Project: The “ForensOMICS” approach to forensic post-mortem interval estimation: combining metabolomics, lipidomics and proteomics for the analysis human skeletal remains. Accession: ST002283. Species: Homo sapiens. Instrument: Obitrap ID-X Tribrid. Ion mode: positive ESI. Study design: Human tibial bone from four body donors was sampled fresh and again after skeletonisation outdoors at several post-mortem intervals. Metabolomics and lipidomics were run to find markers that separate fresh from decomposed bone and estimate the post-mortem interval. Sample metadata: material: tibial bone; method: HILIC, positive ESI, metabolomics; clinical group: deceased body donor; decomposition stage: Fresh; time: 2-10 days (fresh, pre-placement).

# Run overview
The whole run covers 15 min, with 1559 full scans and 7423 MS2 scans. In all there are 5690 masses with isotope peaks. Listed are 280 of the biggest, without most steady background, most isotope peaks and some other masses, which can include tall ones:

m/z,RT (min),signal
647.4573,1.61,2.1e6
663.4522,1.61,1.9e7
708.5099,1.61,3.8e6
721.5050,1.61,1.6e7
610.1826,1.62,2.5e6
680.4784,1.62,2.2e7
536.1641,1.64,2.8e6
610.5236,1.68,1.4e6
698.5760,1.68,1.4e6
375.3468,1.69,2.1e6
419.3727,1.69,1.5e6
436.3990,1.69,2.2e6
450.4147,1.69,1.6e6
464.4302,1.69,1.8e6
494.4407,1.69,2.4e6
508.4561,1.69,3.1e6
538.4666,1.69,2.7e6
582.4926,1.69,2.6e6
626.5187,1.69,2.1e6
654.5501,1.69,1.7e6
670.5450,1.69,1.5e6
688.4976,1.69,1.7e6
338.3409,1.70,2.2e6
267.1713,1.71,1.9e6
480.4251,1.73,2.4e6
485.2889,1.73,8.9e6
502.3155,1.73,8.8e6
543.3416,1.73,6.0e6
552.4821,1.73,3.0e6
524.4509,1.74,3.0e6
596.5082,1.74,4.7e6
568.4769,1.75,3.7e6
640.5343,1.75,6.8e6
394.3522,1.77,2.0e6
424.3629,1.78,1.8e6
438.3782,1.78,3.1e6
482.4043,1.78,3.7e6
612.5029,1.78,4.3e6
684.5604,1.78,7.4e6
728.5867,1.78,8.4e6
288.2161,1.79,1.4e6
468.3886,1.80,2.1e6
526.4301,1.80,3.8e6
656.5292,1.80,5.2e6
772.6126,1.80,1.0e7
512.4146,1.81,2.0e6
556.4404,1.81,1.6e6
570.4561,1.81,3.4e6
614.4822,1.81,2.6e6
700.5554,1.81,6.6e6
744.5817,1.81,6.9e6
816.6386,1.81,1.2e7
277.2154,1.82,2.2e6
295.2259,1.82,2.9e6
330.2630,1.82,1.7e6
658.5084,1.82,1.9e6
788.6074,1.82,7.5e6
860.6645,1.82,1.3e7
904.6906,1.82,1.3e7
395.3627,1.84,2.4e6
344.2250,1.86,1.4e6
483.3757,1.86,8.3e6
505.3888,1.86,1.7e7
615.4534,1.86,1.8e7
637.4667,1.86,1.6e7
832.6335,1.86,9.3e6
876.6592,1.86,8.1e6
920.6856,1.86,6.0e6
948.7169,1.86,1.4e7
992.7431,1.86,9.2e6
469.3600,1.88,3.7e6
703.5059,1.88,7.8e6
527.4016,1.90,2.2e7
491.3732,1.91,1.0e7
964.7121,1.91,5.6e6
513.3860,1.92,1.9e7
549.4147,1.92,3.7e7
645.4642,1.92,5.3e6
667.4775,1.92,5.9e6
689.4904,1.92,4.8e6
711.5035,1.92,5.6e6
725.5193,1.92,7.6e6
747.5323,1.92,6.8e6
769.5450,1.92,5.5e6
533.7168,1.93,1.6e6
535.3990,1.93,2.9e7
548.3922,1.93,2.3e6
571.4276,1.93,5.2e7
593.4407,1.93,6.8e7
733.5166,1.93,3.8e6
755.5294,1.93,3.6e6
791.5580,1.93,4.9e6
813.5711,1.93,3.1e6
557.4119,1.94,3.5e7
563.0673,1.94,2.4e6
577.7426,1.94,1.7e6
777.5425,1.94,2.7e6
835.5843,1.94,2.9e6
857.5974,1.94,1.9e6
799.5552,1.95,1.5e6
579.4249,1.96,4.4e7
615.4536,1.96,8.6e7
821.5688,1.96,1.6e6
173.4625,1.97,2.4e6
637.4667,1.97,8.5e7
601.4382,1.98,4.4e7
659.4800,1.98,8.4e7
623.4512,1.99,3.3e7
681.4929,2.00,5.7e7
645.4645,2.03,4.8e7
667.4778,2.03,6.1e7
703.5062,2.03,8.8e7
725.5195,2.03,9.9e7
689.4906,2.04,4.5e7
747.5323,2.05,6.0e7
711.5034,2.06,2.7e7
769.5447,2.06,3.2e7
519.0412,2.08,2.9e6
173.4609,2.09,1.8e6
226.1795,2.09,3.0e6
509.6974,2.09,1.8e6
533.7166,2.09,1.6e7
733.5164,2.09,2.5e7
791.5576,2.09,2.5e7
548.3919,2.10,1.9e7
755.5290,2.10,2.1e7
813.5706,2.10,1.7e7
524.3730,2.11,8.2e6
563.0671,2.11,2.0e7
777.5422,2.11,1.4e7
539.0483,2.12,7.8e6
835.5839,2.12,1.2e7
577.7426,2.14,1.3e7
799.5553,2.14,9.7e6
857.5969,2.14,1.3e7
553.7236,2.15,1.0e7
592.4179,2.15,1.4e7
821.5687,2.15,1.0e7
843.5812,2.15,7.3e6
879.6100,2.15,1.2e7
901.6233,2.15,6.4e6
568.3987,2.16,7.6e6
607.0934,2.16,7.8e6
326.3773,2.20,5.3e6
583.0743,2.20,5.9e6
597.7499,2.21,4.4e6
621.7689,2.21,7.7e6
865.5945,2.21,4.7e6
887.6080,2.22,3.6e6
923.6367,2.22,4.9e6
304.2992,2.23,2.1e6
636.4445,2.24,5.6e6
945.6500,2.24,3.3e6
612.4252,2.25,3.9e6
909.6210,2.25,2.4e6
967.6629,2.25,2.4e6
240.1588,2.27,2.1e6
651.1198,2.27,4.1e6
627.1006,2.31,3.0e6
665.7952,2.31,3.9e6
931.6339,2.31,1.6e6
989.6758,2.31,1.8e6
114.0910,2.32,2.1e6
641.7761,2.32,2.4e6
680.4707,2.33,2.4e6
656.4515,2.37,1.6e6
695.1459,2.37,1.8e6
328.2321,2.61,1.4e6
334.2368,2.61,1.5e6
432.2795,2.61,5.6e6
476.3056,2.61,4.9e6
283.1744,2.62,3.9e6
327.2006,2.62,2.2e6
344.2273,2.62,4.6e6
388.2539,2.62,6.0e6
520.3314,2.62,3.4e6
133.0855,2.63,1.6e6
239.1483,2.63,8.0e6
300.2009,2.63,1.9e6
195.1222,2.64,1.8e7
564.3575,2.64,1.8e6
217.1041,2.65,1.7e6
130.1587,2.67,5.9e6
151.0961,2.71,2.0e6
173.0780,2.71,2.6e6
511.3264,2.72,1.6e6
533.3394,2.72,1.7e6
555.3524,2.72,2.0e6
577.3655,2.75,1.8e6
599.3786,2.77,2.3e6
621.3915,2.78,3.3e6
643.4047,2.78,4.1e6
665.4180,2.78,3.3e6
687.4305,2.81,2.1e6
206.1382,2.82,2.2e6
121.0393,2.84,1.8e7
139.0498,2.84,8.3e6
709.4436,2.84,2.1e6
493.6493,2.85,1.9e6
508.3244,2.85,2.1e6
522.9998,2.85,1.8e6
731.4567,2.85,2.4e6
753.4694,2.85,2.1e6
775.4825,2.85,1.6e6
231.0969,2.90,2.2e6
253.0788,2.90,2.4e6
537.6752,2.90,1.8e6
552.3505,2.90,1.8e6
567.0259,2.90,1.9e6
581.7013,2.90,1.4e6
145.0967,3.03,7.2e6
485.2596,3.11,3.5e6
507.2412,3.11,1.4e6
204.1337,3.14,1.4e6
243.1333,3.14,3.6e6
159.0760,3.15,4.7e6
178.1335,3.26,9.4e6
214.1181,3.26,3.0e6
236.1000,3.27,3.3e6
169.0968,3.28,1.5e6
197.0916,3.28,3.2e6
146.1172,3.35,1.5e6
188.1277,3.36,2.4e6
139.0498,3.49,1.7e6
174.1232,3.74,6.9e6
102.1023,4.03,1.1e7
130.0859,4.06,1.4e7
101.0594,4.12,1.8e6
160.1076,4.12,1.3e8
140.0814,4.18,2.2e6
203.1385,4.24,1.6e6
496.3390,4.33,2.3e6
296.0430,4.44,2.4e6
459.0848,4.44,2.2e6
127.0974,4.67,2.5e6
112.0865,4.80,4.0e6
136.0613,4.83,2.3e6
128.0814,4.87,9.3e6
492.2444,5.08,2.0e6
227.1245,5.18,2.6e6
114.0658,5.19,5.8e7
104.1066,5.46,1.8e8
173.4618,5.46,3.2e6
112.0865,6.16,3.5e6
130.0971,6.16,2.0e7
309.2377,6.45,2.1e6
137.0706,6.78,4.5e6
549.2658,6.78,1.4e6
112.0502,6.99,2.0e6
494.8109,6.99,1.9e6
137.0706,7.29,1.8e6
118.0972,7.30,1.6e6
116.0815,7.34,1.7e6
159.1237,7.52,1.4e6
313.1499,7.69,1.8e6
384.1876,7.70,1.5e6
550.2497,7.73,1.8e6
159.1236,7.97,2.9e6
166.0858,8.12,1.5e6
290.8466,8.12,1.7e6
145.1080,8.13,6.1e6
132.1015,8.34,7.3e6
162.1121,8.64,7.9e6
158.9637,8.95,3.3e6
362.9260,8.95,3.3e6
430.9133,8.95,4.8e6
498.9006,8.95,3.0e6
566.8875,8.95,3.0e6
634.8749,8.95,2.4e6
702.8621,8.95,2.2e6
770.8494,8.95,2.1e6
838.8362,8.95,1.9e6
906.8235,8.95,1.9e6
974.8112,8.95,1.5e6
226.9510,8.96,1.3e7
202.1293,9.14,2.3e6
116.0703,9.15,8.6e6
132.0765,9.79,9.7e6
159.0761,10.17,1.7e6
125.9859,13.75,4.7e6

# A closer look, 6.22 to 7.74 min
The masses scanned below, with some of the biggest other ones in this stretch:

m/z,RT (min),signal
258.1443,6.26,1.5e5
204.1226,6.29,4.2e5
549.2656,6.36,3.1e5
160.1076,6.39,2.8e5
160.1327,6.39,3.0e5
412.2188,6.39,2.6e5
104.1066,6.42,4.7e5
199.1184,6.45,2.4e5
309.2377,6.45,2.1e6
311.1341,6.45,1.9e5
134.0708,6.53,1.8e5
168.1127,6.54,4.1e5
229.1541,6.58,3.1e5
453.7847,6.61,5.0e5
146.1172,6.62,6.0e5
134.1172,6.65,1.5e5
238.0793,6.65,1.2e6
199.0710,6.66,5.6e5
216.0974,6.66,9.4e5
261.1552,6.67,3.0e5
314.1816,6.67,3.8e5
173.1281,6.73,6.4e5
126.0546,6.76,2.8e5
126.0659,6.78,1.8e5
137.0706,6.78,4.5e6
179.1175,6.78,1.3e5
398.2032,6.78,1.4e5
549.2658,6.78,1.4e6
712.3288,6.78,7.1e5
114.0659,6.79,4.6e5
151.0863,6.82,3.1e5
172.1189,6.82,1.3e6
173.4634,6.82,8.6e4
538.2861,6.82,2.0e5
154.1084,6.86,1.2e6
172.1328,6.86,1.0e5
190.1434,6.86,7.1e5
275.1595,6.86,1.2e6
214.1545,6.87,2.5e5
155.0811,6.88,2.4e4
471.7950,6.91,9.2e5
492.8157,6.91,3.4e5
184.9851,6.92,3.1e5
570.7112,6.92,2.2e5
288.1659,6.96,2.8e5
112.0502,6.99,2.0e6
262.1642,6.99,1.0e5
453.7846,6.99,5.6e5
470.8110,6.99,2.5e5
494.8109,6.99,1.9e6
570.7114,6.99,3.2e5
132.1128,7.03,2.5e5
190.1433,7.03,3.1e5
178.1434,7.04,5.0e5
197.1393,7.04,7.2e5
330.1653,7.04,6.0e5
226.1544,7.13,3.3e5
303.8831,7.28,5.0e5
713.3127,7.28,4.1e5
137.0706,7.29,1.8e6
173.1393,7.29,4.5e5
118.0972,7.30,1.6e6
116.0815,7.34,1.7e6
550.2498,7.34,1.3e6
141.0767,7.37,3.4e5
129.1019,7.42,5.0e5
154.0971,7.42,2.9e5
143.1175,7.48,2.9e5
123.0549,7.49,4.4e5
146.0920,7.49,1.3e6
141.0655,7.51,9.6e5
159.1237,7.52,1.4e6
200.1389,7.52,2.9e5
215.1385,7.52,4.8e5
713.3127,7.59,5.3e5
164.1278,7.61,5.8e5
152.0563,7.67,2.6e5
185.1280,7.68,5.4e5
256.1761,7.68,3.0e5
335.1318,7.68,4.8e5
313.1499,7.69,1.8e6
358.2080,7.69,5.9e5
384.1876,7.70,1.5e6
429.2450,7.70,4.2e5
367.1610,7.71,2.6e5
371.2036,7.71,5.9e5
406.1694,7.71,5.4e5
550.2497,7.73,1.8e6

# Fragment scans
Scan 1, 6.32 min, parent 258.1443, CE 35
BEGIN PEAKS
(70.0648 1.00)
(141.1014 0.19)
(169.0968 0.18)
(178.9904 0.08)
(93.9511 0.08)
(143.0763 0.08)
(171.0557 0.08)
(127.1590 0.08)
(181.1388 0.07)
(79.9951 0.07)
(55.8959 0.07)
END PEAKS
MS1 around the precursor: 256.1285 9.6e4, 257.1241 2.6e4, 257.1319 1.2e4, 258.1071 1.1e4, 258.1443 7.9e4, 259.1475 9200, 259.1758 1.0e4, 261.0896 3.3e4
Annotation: Tentative composition C11H20N3O4+. A better scan would help confirm this. (p = 0.87).
Candidates for C11H19N3O4 [M+H]+, with the chance of each: Pro-Ala-Ala, CC(NC(=O)C(C)NC(=O)C1CCCN1)C(=O)O (0.30); Ala-Pro-Ala, CC(N)C(=O)N1CCCC1C(=O)NC(C)C(=O)O (0.12); COC(=O)C(C)NC(=O)CNC(=O)C1CCCN1 (in silico) (0.03); other (0.55)
Peak formulas, by exact mass: 70.0648: C4H8N+; 141.1014: C7H13N2O+; 169.0968: C8H13N2O2+ loss of C3H7NO2

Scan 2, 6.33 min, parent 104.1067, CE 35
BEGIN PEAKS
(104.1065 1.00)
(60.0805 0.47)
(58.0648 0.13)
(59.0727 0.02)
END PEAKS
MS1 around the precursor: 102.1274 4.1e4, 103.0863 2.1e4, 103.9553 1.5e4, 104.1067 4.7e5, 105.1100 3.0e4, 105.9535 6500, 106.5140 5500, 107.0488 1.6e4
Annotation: Composition C5H14NO+; not identified further. (p = 1.00). Class: Organonitrogen compounds.
Peak formulas, by exact mass: 58.0648: C3H8N+ loss of C2H6O; 60.0805: C3H10N+ loss of C2H4O; 104.1065: C5H14NO+ precursor

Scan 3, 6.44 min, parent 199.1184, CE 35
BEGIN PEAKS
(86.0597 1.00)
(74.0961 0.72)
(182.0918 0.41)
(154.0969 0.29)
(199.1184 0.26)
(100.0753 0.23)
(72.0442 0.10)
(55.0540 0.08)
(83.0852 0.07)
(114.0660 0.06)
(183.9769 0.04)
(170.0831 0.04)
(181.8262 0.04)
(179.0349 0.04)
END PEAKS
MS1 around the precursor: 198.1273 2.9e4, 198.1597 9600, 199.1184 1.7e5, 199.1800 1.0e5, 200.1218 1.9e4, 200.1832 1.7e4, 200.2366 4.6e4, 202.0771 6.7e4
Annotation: Composition C8H15N4O2+; not identified further. (p = 0.95).
Peak formulas, by exact mass: 55.0540: C4H7+; 72.0442: C3H6NO+; 74.0961: C4H12N+; 83.0852: C6H11+; 86.0597: C4H8NO+; 100.0753: C5H10NO+ loss of C3H5N3O; 114.0660: C4H8N3O+ loss of C4H7NO; 154.0969: C7H12N3O+ loss of CH3NO; 182.0918: C8H12N3O2+ loss of NH3; 199.1184: C8H15N4O2+ precursor

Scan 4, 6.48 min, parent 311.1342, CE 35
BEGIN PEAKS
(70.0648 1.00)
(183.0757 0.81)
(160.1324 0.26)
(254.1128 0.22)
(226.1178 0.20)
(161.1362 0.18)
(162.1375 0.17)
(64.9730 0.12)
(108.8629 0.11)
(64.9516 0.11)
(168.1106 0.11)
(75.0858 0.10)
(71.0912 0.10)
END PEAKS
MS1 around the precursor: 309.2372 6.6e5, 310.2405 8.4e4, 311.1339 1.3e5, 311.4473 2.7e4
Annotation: Composition C13H19N4O5+; not identified further. (p = 0.98).
Peak formulas, by exact mass: 70.0648: C4H8N+; 183.0757: C8H11N2O3+; 226.1178: C10H16N3O3+ loss of C3H3NO2; 254.1128: C11H16N3O4+ loss of C2H3NO

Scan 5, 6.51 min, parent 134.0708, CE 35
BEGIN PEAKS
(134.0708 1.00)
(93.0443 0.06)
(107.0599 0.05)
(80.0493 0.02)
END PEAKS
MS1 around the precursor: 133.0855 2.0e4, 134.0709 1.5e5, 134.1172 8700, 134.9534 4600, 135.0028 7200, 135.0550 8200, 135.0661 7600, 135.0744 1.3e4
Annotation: Composition C7H8N3+; not identified further. (p = 1.00).
Peak formulas, by exact mass: 80.0493: C5H6N+ loss of C2H2N2; 93.0443: C5H5N2+ loss of C2H3N; 107.0599: C6H7N2+ loss of HCN; 134.0708: C7H8N3+ precursor

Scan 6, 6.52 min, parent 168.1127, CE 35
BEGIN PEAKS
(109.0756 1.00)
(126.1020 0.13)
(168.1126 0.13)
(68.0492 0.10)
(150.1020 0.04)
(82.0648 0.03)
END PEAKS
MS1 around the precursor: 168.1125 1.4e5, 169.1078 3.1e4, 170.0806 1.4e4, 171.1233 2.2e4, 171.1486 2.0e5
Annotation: C8H14N3O+; most likely C8H13N3O as [M+H]+. No structure assigned. (p = 0.99).
Candidates for C8H13N3O [M+H]+, with the chance of each: N-[2-(1-methylimidazol-4-yl)ethyl]acetamide, CC(=O)NCCc1cn(C)cn1 (0.17); CC(=O)N(C)CCc1c[nH]cn1 (in silico) (0.12); N-[2-(2-methyl-1H-imidazol-5-yl)ethyl]acetamide, CC(=O)NCCc1cnc(C)[nH]1 (0.09); other (0.62)
Peak formulas, by exact mass: 68.0492: C4H6N+; 109.0756: C6H9N2+ loss of C2H5NO; 126.1020: C6H12N3+ loss of C2H2O; 150.1020: C8H12N3+ loss of H2O; 168.1126: C8H14N3O+ precursor

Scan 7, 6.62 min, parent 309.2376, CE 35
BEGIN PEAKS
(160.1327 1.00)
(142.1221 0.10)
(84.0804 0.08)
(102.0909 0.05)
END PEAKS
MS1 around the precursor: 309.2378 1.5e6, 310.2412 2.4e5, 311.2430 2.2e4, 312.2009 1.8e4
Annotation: C14H33N2O5+; most likely C14H32N2O5 as [M+H]+. No structure assigned. (p = 0.96).
Candidates for C14H32N2O5 [M+H]+, with the chance of each: CC(O)CN(CC[N+]([O-])(CC(C)O)CC(C)O)CC(C)O (in silico) (0.12); CC(O)CN(CCN(CC(C)O)CC(O)CO)CC(C)O (in silico) (0.06); other (0.82)
Peak formulas, by exact mass: 84.0804: C5H10N+; 102.0909: C5H12NO+; 142.1221: C8H16NO+; 160.1327: C8H18NO2+

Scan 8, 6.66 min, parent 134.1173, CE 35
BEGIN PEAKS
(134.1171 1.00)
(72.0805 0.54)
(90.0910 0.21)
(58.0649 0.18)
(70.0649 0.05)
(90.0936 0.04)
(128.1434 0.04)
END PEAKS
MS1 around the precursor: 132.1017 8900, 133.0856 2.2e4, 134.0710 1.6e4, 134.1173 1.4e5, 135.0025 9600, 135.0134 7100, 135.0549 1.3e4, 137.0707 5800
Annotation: Composition C6H16NO2+; not identified further. (p = 1.00). Class: Organonitrogen compounds.
Candidates, with the chance of each: bis(2-hydroxyethyl)-dimethylazanium, C[N+](C)(CCO)CCO as [M]+ (0.46); Ethyl diethanolamine, CCN(CCO)CCO as [M+H]+ (0.03); other (0.51)
Peak formulas, by exact mass: 58.0649: C3H8N+ loss of C3H8O2; 70.0649: C4H8N+; 72.0805: C4H10N+ loss of C2H6O2; 90.0910: C4H12NO+ loss of C2H4O; 134.1171: C6H16NO2+ precursor

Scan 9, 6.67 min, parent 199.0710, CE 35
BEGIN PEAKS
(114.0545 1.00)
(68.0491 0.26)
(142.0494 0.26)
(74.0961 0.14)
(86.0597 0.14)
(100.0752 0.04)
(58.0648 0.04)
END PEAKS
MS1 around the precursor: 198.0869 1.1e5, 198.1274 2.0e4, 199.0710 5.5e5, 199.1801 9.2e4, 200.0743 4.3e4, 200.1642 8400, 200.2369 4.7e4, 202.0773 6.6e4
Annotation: Composition C8H11N2O4+; not identified further. (p = 0.98).
Peak formulas, by exact mass: 58.0648: C3H8N+; 68.0491: C4H6N+; 86.0597: C4H8NO+; 100.0752: C5H10NO+ loss of C3HNO3; 114.0545: C5H8NO2+ loss of C3H3NO2; 142.0494: C6H8NO3+ loss of C2H3NO

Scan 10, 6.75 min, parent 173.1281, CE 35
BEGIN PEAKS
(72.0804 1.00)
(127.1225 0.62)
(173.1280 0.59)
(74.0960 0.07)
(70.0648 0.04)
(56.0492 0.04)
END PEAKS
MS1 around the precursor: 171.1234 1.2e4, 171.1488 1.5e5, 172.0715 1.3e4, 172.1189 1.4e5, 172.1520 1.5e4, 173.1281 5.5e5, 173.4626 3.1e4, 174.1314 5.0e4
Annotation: Composition C8H17N2O2+; not identified further. Possibly formed in the source. (p = 1.00).
Peak formulas, by exact mass: 70.0648: C4H8N+; 72.0804: C4H10N+; 74.0960: C4H12N+ loss of C4H5NO2; 127.1225: C7H15N2+ loss of CH2O2; 173.1280: C8H17N2O2+ precursor

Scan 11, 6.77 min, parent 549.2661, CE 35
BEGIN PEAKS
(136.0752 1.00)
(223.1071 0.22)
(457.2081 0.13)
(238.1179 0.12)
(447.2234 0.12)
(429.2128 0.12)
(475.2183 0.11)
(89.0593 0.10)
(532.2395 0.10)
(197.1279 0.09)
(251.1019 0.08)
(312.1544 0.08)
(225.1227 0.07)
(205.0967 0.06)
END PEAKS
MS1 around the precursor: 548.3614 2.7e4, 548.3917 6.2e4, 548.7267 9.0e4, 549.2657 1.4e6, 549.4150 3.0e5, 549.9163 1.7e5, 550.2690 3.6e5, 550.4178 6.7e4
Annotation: C25H37N6O8+; most likely C25H36N6O8 as [M+H]+. No structure assigned. (p = 0.91). Class: Polypeptides.
Peak formulas, by exact mass: 89.0593: C4H9O2+; 136.0752: C8H10NO+; 197.1279: C10H17N2O2+; 205.0967: C11H13N2O2+; 223.1071: C11H15N2O3+; 225.1227: C11H17N2O3+; 238.1179: C11H16N3O3+; 251.1019: C12H15N2O4+; 312.1544: C14H22N3O5+; 532.2395: C25H34N5O8+ loss of NH3

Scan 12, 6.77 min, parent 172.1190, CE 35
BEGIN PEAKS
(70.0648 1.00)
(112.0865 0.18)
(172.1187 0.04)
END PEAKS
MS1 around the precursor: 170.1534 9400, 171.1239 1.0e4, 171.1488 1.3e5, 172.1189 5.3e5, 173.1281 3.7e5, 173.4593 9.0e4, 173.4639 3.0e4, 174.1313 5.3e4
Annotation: C6H14N5O+; most likely C6H13N5O as [M+H]+. No structure assigned. (p = 0.87).
Peak formulas, by exact mass: 70.0648: C4H8N+; 112.0865: C5H10N3+ loss of CH4N2O; 172.1187: C6H14N5O+ precursor

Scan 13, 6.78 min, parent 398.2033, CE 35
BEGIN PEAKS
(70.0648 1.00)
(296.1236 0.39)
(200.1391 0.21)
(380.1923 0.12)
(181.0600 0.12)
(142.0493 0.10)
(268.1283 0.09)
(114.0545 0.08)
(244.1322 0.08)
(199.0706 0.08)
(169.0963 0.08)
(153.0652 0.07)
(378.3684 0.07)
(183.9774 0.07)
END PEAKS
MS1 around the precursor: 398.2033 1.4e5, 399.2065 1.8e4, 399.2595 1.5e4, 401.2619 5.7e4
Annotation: Mass differences fit H2O to 380.1923.

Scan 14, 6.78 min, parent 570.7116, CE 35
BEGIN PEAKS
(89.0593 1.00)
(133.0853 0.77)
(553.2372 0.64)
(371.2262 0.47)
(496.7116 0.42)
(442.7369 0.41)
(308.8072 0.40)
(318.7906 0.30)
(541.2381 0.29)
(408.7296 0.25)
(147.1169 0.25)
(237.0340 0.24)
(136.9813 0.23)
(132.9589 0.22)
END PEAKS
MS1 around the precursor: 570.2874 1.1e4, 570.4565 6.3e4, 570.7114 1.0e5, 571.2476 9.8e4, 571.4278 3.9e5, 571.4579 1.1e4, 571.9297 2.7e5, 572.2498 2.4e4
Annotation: Reads as inorganic or metal-containing ion. A better scan would help confirm this. (p = 0.78) The spectrum may be mixed.

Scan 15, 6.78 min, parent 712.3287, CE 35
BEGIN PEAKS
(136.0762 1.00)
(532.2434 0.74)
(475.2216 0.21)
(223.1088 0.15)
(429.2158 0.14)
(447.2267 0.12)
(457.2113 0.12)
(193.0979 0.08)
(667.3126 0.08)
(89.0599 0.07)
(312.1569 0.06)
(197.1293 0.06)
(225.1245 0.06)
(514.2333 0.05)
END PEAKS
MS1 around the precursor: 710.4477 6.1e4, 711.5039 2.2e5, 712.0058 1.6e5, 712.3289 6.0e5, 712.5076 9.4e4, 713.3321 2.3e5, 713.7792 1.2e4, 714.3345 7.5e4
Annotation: C34H46N7O10+; most likely C34H45N7O10 as [M+H]+. No structure assigned. (p = 0.86).
Candidates for C34H45N7O10 [M+H]+, with the chance of each: CC(C)CC(NC(=O)C1CCC(=O)N1)C(=O)NC(CO)C(=O)NC(Cc1ccc(O)cc1)C(=O)NCC(=O)NC(Cc1ccc(O)cc1)C(N)=O (in silico) (0.11); CCC(C)C(NC(=O)C1CCC(=O)N1)C(=O)NC(CO)C(=O)NC(Cc1ccc(O)cc1)C(=O)NCC(=O)NC(Cc1ccc(O)cc1)C(N)=O (in silico) (0.03); other (0.86)
Peak formulas, by exact mass: 223.1088: C14H13N3+•; 429.2158: C27H29N2O3+; 447.2267: C27H31N2O4+; 457.2113: C28H29N2O4+; 475.2216: C28H31N2O5+

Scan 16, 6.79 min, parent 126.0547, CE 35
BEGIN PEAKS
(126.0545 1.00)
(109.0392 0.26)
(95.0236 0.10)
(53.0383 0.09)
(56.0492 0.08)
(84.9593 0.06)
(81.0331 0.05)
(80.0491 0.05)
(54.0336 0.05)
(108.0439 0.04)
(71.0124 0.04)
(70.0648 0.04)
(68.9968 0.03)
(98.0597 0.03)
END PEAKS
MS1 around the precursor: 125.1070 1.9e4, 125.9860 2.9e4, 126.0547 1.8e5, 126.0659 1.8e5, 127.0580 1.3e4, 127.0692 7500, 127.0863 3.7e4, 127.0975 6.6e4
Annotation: C6H8NO2+; most likely C6H7NO2 as [M+H]+. No structure assigned. A better scan would help confirm this. (p = 0.89) The spectrum may be mixed.
Peak formulas, by exact mass: 53.0383: C4H5+ loss of C2H3NO2; 54.0336: C3H4N+ loss of C3H4O2; 56.0492: C3H6N+ loss of C3H2O2; 68.9968: C3HO2+ loss of C3H7N; 70.0648: C4H8N+ loss of C2O2; 71.0124: C3H3O2+ loss of C3H5N; 80.0491: C5H6N+ loss of CH2O2; 81.0331: C5H5O+ loss of CH3NO; 98.0597: C5H8NO+ loss of CO; 108.0439: C6H6NO+ loss of H2O; 126.0545: C6H8NO2+ precursor

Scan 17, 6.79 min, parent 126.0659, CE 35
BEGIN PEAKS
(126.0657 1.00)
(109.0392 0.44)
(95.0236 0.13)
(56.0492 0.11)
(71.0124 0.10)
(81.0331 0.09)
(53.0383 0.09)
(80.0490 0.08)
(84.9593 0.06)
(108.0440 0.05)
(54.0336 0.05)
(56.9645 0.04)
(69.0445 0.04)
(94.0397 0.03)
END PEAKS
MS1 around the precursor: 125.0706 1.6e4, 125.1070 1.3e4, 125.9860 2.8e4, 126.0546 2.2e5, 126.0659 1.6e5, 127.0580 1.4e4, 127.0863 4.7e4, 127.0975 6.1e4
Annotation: C5H8N3O+; most likely C5H7N3O as [M+H]+. No structure assigned. (p = 0.98). Class: Diazines.
Candidates for C5H7N3O [M+H]+, with the chance of each: 3-Methylcytosine, Cn1c(N)ccnc1=O (0.25); other (0.75)
Peak formulas, by exact mass: 53.0383: C4H5+ loss of CH3N3O; 54.0336: C3H4N+ loss of C2H4N2O; 56.0492: C3H6N+ loss of C2H2N2O; 69.0445: C3H5N2+ loss of C2H3NO; 94.0397: C4H4N3+ loss of CH4O; 95.0236: C4H3N2O+ loss of CH5N; 109.0392: C5H5N2O+ loss of NH3; 126.0657: C5H8N3O+ precursor

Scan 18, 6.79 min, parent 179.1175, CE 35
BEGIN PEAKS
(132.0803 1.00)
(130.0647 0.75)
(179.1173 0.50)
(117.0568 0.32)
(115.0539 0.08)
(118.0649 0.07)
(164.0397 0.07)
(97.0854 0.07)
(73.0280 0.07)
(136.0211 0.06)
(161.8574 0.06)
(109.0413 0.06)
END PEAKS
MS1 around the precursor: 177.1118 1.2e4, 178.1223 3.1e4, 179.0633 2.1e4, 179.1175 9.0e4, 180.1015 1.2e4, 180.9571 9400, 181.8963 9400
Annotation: Composition C10H15N2O+; not identified further. (p = 1.00).
Peak formulas, by exact mass: 115.0539: C9H7+; 117.0568: C8H7N+•; 118.0649: C8H8N+ loss of C2H7NO; 130.0647: C9H8N+; 132.0803: C9H10N+ loss of CH5NO; 179.1173: C10H15N2O+ precursor

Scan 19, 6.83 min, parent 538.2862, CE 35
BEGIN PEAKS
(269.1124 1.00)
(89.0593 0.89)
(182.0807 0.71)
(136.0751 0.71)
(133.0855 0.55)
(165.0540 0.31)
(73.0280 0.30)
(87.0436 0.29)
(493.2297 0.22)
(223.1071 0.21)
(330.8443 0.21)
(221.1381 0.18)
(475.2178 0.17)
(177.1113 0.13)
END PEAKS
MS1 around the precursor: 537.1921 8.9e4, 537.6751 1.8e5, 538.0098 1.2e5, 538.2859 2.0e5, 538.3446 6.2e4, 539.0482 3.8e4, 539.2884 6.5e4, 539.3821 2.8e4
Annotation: C25H40N5O8+; most likely C25H36N4O8 as [M+NH4]+. No structure assigned. (p = 0.82) The spectrum may be mixed.
Peak formulas, by exact mass: 73.0280: C3H5O2+; 87.0436: C4H7O2+; 89.0593: C4H9O2+; 133.0855: C6H13O3+; 136.0751: C8H10NO+; 165.0540: C9H9O3+; 177.1113: C8H17O4+; 182.0807: C9H12NO3+; 223.1071: C11H15N2O3+; 269.1124: C12H17N2O5+

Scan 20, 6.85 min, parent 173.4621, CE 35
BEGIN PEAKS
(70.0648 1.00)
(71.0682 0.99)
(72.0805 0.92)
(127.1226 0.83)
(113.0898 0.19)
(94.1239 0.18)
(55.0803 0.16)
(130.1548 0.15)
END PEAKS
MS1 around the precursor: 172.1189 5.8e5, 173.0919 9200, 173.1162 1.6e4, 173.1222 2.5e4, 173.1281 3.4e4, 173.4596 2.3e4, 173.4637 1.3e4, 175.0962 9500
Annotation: No annotation. The spectrum may be mixed.

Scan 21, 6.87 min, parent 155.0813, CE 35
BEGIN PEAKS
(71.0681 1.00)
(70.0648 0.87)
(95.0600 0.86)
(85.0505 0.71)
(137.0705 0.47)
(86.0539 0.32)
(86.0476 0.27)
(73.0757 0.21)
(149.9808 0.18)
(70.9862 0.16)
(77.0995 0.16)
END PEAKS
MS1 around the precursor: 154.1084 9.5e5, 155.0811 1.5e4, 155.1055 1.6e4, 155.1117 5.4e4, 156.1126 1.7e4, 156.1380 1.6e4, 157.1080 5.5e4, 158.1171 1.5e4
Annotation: C7H11N2O2+; most likely C7H10N2O2 as [M+H]+. No structure assigned. (p = 0.83) The spectrum may be mixed.
Peak formulas, by exact mass: 70.0648: C4H8N+ loss of C3H3NO2; 73.0757: C3H9N2+ loss of C4H2O2; 95.0600: C5H7N2+ loss of C2H4O2; 137.0705: C7H9N2O+ loss of H2O

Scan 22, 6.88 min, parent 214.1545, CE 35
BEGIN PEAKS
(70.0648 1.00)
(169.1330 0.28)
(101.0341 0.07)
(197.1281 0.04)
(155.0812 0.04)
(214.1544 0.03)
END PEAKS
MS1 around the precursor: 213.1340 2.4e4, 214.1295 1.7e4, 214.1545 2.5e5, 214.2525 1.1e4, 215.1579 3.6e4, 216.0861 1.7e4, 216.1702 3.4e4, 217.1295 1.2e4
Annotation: C10H20N3O2+; most likely C10H19N3O2 as [M+H]+. No structure assigned. (p = 0.98). Class: Carboxylic acids and derivatives.
Peak formulas, by exact mass: 70.0648: C4H8N+; 101.0341: C3H5N2O2+; 155.0812: C7H11N2O2+ loss of C3H9N; 169.1330: C9H17N2O+ loss of CH3NO; 197.1281: C10H17N2O2+ loss of NH3; 214.1544: C10H20N3O2+ precursor

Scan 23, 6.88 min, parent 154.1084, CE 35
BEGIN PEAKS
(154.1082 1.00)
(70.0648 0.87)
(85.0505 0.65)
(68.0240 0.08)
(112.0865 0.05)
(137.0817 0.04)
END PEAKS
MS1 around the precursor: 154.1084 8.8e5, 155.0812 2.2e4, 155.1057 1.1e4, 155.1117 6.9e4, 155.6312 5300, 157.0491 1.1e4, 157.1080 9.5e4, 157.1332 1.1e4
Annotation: C6H12N5+; most likely C6H11N5 as [M+H]+. No structure assigned. (p = 0.99).
Candidates for C6H11N5 [M+H]+, with the chance of each: 6-propyl-1,3,5-triazine-2,4-diamine, CCCc1nc(N)nc(N)n1 (0.06); 6-propan-2-yl-1,3,5-triazine-2,4-diamine, CC(C)c1nc(N)nc(N)n1 (0.05); other (0.89)
Peak formulas, by exact mass: 70.0648: C4H8N+ loss of C2H4N4; 112.0865: C5H10N3+ loss of CH2N2; 137.0817: C6H9N4+ loss of NH3; 154.1082: C6H12N5+ precursor

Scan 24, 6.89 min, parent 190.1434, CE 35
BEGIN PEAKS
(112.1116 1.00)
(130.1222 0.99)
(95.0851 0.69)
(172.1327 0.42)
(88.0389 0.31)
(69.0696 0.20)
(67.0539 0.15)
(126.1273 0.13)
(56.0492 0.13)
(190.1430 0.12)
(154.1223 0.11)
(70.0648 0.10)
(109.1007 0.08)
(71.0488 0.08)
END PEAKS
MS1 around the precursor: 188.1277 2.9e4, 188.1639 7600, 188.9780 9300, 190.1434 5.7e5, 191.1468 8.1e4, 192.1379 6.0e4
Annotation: C9H20NO3+; most likely C9H19NO3 as [M+H]+. No structure assigned. (p = 0.98). Class: Carboxylic acids and derivatives.
Candidates for C9H19NO3 [M+H]+, with the chance of each: CCCCCC(O)C(N)CC(=O)O (in silico) (0.19); CCCCC(O)CC(N)CC(=O)O (in silico) (0.03); other (0.78)
Peak formulas, by exact mass: 56.0492: C3H6N+; 67.0539: C5H7+; 69.0696: C5H9+; 70.0648: C4H8N+; 71.0488: C4H7O+; 88.0389: C3H6NO2+; 95.0851: C7H11+; 109.1007: C8H13+; 112.1116: C7H14N+ loss of C2H6O3; 126.1273: C8H16N+ loss of CH2O2 + H2O; 130.1222: C7H16NO+ loss of C2H4O2; 154.1223: C9H16NO+ loss of 2 H2O; 172.1327: C9H18NO2+ loss of H2O; 190.1430: C9H20NO3+ precursor

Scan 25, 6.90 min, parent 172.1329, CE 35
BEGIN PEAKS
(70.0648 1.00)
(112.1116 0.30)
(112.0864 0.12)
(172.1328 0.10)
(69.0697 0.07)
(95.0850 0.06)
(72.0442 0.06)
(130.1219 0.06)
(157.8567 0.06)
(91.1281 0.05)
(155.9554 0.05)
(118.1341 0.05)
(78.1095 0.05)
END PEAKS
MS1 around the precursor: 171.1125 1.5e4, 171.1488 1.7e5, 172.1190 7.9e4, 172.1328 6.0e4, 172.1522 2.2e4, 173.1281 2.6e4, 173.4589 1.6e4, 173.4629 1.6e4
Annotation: Appears at about the same time as scan 24, and together they fit one molecule, C9H19NO3, as [M+H]+ there and [M+H-H2O]+ here. So this ion is probably C9H18NO2+.
Candidates for C9H17NO2 [M+H]+, with the chance of each: 1-[2-(2-hydroxypropyl)pyrrolidin-1-yl]ethanone, CC(=O)N1CCCC1CC(C)O (0.12); other (0.88)
Peak formulas, by exact mass: 69.0697: C5H9+; 70.0648: C4H8N+; 72.0442: C3H6NO+; 95.0850: C7H11+ loss of C2H7NO2; 112.1116: C7H14N+ loss of C2H4O2; 130.1219: C7H16NO+ loss of C2H2O; 172.1328: C9H18NO2+ precursor

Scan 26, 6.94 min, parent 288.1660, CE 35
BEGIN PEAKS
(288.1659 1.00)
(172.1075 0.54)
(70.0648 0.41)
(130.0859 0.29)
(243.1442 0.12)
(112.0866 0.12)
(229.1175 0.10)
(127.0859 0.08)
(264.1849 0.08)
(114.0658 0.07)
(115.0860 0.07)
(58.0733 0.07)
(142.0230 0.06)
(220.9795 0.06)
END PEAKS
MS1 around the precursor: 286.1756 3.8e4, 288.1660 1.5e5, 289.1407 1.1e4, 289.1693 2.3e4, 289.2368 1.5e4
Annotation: C11H22N5O4+; most likely C11H21N5O4 as [M+H]+. No structure assigned. (p = 0.94). Class: Carboxylic acids and derivatives.
Peak formulas, by exact mass: 70.0648: C4H8N+; 112.0866: C5H10N3+; 114.0658: C4H8N3O+; 115.0860: C5H11N2O+; 127.0859: C6H11N2O+; 130.0859: C6H12NO2+; 172.1075: C7H14N3O2+; 229.1175: C10H17N2O4+ loss of CH5N3; 243.1442: C10H19N4O3+ loss of CH3NO; 288.1659: C11H22N5O4+ precursor

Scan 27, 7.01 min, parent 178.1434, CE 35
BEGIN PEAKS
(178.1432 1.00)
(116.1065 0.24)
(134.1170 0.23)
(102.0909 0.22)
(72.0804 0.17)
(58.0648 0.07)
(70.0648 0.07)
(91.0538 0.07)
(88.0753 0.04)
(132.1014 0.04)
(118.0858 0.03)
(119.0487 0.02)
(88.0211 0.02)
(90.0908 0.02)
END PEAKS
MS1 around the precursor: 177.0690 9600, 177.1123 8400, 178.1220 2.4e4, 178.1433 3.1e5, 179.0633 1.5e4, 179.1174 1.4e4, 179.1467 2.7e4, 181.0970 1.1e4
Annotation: Composition C8H20NO3+; not identified further. (p = 1.00). Class: Organonitrogen compounds.
Peak formulas, by exact mass: 58.0648: C3H8N+; 70.0648: C4H8N+; 72.0804: C4H10N+; 88.0753: C4H10NO+ loss of C4H10O2; 90.0908: C4H12NO+ loss of C4H8O2; 91.0538: C7H7+; 102.0909: C5H12NO+ loss of C3H8O2; 116.1065: C6H14NO+ loss of C2H6O2; 118.0858: C5H12NO2+ loss of C3H8O; 132.1014: C6H14NO2+ loss of C2H6O; 134.1170: C6H16NO2+ loss of C2H4O; 178.1432: C8H20NO3+ precursor

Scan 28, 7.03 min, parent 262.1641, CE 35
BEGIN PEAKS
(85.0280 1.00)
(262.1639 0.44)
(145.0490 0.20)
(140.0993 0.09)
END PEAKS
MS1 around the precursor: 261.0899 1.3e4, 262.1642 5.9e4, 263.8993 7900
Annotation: Tentative composition C12H24NO5+. (p = 0.81).
Peak formulas, by exact mass: 85.0280: C4H5O2+; 145.0490: C6H9O4+; 262.1639: C12H24NO5+ precursor

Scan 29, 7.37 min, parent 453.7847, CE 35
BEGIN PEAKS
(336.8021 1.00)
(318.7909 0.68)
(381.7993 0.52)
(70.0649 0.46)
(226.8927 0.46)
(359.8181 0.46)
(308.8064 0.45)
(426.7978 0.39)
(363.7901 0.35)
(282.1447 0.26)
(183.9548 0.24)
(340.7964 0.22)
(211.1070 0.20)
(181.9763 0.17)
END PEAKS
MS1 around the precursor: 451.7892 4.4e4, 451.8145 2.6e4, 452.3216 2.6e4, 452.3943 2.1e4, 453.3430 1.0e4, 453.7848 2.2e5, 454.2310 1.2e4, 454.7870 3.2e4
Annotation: Reads as inorganic or metal-containing ion. (p = 0.80)

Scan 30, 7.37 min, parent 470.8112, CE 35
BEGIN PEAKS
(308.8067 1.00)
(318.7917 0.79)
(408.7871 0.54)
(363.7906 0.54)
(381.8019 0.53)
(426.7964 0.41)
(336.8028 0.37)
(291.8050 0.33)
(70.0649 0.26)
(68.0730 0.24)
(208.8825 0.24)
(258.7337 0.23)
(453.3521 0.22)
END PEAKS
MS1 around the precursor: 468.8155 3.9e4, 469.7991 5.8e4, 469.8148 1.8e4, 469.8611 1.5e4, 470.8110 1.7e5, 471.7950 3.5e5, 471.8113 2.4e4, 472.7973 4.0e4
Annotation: Reads as inorganic or metal-containing ion. (p = 0.80)

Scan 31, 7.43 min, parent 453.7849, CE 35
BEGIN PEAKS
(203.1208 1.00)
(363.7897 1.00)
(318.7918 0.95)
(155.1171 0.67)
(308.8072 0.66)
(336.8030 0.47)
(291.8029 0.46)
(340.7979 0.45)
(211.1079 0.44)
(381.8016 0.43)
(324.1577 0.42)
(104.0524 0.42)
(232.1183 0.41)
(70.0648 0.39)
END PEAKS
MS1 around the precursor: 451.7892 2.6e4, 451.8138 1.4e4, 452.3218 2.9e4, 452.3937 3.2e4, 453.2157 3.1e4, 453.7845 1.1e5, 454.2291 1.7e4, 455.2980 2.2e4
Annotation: Reads as inorganic or metal-containing ion. A better scan would help confirm this. (p = 0.78)

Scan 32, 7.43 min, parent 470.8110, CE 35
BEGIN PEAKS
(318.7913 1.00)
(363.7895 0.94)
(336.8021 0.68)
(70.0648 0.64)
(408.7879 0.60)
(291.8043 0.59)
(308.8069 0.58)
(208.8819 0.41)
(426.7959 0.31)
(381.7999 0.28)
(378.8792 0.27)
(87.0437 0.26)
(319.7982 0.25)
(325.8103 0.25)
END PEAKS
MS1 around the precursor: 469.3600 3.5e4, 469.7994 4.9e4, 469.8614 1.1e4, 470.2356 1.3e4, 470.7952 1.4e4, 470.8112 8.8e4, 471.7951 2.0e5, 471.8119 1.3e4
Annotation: Reads as inorganic or metal-containing ion. (p = 0.80)

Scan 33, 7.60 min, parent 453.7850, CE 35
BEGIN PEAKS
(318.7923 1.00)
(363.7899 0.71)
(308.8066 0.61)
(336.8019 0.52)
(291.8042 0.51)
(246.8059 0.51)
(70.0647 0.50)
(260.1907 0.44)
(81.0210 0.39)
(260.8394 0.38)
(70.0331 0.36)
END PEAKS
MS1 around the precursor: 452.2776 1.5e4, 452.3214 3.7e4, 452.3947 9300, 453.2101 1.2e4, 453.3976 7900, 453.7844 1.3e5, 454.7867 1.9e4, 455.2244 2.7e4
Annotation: Reads as inorganic or metal-containing ion. (p = 0.65)

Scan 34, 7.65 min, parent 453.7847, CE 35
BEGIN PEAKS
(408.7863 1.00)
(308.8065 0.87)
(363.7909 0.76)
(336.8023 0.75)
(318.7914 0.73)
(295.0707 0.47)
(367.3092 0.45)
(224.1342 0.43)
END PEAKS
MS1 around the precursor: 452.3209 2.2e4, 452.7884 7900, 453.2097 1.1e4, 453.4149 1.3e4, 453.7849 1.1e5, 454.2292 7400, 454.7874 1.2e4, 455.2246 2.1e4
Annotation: Reads as inorganic or metal-containing ion. (p = 0.80)

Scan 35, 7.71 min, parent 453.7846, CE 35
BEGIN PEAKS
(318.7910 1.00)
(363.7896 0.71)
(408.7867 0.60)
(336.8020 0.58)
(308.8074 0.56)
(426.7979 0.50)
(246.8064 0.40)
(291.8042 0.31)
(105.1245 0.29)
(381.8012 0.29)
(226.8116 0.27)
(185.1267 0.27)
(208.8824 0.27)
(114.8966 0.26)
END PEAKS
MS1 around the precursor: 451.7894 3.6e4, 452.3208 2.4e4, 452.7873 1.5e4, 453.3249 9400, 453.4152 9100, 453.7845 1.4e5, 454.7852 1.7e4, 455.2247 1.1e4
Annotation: Reads as inorganic or metal-containing ion. A better scan would help confirm this. (p = 0.78)

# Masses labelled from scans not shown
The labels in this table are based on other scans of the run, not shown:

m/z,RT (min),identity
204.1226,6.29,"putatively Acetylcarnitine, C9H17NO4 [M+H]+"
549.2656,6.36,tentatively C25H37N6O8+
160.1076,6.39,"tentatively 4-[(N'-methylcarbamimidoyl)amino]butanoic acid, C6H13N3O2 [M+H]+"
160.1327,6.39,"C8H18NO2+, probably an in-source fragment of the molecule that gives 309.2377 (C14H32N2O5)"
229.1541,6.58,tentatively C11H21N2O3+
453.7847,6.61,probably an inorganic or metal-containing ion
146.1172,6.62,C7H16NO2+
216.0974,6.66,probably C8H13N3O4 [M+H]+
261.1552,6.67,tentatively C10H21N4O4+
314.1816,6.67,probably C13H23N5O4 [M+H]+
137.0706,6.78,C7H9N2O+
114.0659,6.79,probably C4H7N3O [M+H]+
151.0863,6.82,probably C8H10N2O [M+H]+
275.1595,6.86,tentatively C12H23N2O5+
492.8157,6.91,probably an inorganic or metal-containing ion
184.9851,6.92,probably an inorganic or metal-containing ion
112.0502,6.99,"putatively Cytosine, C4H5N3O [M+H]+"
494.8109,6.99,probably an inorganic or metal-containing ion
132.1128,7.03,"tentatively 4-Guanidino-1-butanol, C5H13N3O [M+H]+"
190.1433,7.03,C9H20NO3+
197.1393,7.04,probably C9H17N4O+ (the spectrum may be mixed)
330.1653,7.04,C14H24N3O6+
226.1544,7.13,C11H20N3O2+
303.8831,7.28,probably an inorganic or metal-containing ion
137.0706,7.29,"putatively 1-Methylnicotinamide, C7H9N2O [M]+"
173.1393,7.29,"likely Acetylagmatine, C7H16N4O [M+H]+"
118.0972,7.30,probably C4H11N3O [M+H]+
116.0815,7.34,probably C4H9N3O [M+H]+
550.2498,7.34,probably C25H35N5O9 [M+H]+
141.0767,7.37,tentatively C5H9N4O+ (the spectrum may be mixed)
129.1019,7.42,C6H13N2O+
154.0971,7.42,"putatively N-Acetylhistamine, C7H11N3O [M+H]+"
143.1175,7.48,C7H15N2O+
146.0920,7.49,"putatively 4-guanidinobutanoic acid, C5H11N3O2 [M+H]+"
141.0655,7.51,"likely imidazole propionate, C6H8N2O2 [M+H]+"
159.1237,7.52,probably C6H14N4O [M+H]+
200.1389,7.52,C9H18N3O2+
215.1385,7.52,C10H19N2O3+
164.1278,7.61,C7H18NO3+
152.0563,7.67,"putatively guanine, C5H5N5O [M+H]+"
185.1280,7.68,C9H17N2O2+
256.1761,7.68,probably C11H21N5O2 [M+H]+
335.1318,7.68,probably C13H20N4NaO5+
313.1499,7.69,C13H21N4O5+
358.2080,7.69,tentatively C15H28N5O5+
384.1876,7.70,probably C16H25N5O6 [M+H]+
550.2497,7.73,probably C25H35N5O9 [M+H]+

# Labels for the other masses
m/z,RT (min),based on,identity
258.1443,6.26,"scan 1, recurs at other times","tentatively C11H20N3O4+ (perhaps background, or a peak's tail)"
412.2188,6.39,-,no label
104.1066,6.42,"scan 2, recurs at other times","C5H14NO+ (perhaps background, or a peak's tail)"
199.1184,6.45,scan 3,C8H15N4O2+
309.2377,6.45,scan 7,probably C14H32N2O5 [M+H]+
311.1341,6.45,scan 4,C13H19N4O5+
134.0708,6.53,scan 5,C7H8N3+
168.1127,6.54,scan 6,probably C8H13N3O [M+H]+
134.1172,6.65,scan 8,C6H16NO2+
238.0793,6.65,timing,probably [M+Na]+ of the molecule that gives 216.0974 (C8H13N3O4)
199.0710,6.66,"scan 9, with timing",probably [M+H-NH3]+ of the molecule that gives 216.0974 (C8H13N3O4)
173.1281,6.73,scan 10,C8H17N2O2+
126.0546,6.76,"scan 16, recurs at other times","probably C6H7NO2 [M+H]+ (the spectrum may be mixed) (perhaps background, or a peak's tail)"
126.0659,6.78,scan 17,probably C5H7N3O [M+H]+
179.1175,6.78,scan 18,C10H15N2O+
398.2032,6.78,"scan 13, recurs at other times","no label (perhaps background, or a peak's tail)"
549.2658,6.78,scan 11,probably C25H36N6O8 [M+H]+
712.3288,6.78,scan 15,probably C34H45N7O10 [M+H]+
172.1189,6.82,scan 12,probably C6H13N5O [M+H]+
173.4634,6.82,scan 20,no label
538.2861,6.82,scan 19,probably C25H36N4O8 [M+NH4]+ (the spectrum may be mixed)
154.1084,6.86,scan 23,probably C6H11N5 [M+H]+
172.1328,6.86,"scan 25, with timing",probably [M+H-H2O]+ of the molecule that gives 190.1434 (C9H19NO3)
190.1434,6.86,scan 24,probably C9H19NO3 [M+H]+
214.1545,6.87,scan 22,probably C10H19N3O2 [M+H]+
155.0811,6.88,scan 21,probably C7H10N2O2 [M+H]+ (the spectrum may be mixed)
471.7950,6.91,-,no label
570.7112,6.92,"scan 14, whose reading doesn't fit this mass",no label
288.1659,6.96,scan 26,probably C11H21N5O4 [M+H]+
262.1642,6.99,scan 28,tentatively C12H24NO5+
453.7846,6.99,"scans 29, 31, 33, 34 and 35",probably an inorganic or metal-containing ion
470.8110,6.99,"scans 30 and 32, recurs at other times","probably an inorganic or metal-containing ion (perhaps background, or a peak's tail)"
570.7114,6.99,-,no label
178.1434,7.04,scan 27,C8H20NO3+
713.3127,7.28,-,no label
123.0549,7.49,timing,probably [M+H-H2O]+ of the molecule that gives 141.0655 (likely imidazole propionate)
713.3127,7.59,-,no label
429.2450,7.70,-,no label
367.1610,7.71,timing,probably [M+H-NH3]+ of the molecule that gives 384.1876 (C16H25N5O6)
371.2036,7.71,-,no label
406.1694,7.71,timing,probably [M+Na]+ of the molecule that gives 384.1876 (C16H25N5O6)

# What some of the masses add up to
- At 6.45 min, 2 masses probably come from one molecule, C14H32N2O5: 309.2377 [M+H]+ and 160.1327 fragment.
- At 6.66 min, 3 masses probably come from one molecule, C8H13N3O4: 216.0974 [M+H]+, 238.0793 [M+Na]+ and 199.0710 [M+H-NH3]+.
- At 6.86 min, 2 masses probably come from one molecule, C9H19NO3: 190.1434 [M+H]+ and 172.1328 [M+H-H2O]+.
- At 7.51 min, 2 masses probably come from one molecule, likely imidazole propionate (C6H8N2O2): 141.0655 [M+H]+ and 123.0549 [M+H-H2O]+.
- At 7.70 min, 3 masses probably come from one molecule, C16H25N5O6: 384.1876 [M+H]+, 406.1694 [M+Na]+ and 367.1610 [M+H-NH3]+.